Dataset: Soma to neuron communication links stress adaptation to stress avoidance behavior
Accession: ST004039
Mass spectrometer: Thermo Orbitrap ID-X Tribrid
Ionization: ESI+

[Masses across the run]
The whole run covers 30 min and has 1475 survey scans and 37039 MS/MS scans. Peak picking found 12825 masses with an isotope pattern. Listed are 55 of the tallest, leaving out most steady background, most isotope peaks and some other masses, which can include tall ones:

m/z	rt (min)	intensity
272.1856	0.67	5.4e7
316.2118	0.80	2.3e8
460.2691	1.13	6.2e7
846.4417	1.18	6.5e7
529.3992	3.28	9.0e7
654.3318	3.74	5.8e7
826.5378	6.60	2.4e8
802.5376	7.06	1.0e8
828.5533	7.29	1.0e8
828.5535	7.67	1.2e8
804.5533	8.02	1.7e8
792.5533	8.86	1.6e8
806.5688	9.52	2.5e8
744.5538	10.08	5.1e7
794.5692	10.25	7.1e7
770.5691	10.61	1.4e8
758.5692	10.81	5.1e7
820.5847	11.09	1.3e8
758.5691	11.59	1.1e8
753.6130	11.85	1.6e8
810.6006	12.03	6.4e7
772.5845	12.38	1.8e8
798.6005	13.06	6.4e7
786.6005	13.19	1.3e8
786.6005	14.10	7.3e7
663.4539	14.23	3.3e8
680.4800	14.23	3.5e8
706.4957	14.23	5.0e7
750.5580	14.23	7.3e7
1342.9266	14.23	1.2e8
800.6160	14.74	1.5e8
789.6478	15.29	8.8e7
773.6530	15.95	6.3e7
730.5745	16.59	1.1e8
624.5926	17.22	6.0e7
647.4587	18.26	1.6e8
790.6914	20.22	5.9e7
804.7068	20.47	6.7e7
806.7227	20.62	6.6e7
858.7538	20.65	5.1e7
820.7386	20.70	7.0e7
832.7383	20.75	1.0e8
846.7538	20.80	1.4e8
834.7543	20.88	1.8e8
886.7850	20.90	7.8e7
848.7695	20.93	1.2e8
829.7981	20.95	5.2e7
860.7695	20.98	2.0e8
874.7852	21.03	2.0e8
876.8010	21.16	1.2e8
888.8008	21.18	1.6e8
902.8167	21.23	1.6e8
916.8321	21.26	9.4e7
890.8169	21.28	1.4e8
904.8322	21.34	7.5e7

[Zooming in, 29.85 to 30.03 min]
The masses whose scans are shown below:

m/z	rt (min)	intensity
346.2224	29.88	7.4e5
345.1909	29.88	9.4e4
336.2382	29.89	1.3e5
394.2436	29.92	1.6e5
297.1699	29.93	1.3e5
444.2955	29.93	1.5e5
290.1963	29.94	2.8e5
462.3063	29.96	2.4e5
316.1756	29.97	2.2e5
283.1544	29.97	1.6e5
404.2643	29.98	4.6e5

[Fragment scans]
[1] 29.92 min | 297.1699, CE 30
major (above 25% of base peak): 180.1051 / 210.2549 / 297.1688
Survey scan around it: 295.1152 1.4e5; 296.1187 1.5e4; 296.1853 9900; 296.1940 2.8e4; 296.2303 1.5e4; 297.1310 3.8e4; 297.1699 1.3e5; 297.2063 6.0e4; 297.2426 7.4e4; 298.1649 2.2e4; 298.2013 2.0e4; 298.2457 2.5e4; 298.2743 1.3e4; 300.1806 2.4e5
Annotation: Tentative composition C16H25O5+. Another ion of the same compound would help confirm this. The spectrum may be mixed.

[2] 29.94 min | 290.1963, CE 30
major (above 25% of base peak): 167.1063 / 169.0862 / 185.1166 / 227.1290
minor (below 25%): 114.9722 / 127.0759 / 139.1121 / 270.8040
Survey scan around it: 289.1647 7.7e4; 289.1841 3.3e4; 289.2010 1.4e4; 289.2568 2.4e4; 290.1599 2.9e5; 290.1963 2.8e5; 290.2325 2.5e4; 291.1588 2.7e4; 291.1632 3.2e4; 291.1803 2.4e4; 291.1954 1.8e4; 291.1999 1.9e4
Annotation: Tentative composition C14H28NO5+. This scan alone may not settle the call. Much of the strong signal is not assigned to this ion. The spectrum may be mixed.

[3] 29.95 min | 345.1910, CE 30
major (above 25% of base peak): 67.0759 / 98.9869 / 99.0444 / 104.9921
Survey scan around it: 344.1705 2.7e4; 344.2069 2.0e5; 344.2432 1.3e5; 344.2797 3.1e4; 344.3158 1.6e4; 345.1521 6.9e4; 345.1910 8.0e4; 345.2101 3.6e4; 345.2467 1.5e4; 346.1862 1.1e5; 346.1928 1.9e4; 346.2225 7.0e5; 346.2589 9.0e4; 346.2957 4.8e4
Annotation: Tentative composition C17H29O7+. Another ion of the same compound would help confirm this. Much of the strong signal is not assigned to this ion. The spectrum may be mixed.

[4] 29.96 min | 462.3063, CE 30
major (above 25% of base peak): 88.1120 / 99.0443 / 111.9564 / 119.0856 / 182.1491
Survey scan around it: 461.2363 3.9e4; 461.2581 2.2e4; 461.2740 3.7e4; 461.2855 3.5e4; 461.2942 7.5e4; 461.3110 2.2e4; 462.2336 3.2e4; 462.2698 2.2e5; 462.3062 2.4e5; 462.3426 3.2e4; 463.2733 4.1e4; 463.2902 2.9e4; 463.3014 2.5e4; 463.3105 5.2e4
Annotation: Tentative composition C23H44NO8+. Another ion of the same compound would help confirm this. Estimated probability 0.67. The spectrum may be mixed.
Fragment ions: 119.0856: C9H11+; 99.0443: C5H7O2+; 88.1120: C5H14N+

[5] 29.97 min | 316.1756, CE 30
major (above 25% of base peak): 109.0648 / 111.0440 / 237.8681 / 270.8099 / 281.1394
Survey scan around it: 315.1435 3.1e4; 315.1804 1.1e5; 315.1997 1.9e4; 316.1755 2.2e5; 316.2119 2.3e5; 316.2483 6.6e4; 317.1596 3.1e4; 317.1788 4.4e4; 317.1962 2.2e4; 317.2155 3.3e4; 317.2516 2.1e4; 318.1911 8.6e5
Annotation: Tentative composition C15H26NO6+. Estimated probability 0.64. The spectrum may be mixed.
Fragment ions: 111.0440: C6H7O2+; 109.0648: C7H9O+

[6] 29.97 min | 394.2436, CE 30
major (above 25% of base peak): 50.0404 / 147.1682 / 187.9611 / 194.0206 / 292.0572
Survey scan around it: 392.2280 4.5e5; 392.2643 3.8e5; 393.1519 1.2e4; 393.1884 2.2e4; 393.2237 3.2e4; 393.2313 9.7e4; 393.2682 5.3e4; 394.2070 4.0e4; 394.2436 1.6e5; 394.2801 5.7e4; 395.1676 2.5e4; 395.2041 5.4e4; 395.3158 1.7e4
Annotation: Tentative composition C18H36NO8+. Another ion of the same compound would help confirm this. Much of the strong signal is not assigned to this ion.

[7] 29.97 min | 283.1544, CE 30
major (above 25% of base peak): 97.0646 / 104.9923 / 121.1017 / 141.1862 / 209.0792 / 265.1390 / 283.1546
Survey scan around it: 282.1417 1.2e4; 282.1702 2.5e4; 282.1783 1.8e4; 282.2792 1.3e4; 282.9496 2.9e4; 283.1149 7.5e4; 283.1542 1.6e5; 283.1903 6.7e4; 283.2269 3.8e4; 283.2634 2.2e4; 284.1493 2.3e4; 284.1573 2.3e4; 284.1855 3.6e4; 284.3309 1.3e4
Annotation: Ion formula C15H23O5+; adduct and structure open. May be an in-source fragment. Much of the strong signal is not assigned to this ion. The spectrum may be mixed.

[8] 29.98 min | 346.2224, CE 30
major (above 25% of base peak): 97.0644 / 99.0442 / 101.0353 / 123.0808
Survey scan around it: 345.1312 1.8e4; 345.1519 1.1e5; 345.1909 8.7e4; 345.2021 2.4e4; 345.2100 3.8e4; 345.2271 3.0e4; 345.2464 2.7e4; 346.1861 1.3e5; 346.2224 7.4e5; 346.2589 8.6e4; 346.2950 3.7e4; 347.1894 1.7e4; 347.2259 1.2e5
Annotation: Tentative composition C17H32NO6+. Estimated probability 0.85.
Fragment ions: 123.0808: C8H11O+; 99.0442: C5H7O2+; 97.0644: C6H9O+

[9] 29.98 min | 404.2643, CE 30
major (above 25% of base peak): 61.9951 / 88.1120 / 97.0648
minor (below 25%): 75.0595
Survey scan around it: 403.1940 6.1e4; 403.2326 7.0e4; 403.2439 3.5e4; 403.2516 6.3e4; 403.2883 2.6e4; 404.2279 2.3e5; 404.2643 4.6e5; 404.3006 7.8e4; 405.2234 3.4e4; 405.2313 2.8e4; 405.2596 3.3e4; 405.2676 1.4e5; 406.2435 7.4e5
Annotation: Tentative composition C20H38NO7+. This scan alone may not settle the call. Estimated probability 0.86.
Fragment ions: 97.0648: C6H9O+; 88.1120: C5H14N+

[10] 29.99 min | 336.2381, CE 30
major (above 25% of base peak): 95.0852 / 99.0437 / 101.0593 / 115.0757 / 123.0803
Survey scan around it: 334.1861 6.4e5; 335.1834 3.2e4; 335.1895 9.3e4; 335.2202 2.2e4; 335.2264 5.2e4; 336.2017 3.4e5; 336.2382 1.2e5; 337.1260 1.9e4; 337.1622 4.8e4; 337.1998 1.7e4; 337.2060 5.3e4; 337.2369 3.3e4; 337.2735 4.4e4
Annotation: Tentative composition C16H34NO6+. This scan alone may not settle the call. Estimated probability 0.86. The spectrum may be mixed.
Fragment ions: 123.0803: C8H11O+; 115.0757: C6H11O2+; 101.0593: C5H9O2+; 99.0437: C5H7O2+; 95.0852: C7H11+

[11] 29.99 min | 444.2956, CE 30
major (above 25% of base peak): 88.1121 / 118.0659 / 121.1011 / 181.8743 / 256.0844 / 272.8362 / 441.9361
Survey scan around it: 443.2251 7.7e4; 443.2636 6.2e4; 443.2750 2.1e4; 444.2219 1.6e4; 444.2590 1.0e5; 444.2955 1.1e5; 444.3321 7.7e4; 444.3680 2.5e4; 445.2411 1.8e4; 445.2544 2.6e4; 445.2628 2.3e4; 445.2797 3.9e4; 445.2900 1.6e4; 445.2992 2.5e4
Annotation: Tentative composition C23H42NO7+. This scan alone may not settle the call. Much of the strong signal is not assigned to this ion. The spectrum may be mixed.

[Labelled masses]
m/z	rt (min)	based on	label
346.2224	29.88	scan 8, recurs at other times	tentatively C17H32NO6+ (perhaps background, or a peak's tail)
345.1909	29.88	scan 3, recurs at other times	tentatively C17H29O7+ (the spectrum may be mixed) (perhaps background, or a peak's tail)
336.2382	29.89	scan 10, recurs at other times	tentatively C16H34NO6+ (the spectrum may be mixed) (perhaps background, or a peak's tail)
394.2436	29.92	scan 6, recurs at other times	tentatively C18H36NO8+ (the spectrum may be mixed) (perhaps background, or a peak's tail)
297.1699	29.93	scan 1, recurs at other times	tentatively C16H25O5+ (the spectrum may be mixed) (perhaps background, or a peak's tail)
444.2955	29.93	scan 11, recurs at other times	tentatively C23H42NO7+ (the spectrum may be mixed) (perhaps background, or a peak's tail)
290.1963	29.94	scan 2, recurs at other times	tentatively C14H28NO5+ (the spectrum may be mixed) (perhaps background, or a peak's tail)
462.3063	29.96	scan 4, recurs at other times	tentatively C23H44NO8+ (the spectrum may be mixed) (perhaps background, or a peak's tail)
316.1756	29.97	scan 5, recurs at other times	tentatively C15H26NO6+ (the spectrum may be mixed) (perhaps background, or a peak's tail)
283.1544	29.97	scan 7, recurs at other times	probably C15H23O5+ (the spectrum may be mixed) (perhaps background, or a peak's tail)
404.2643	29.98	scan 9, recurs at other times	tentatively C20H38NO7+ (perhaps background, or a peak's tail)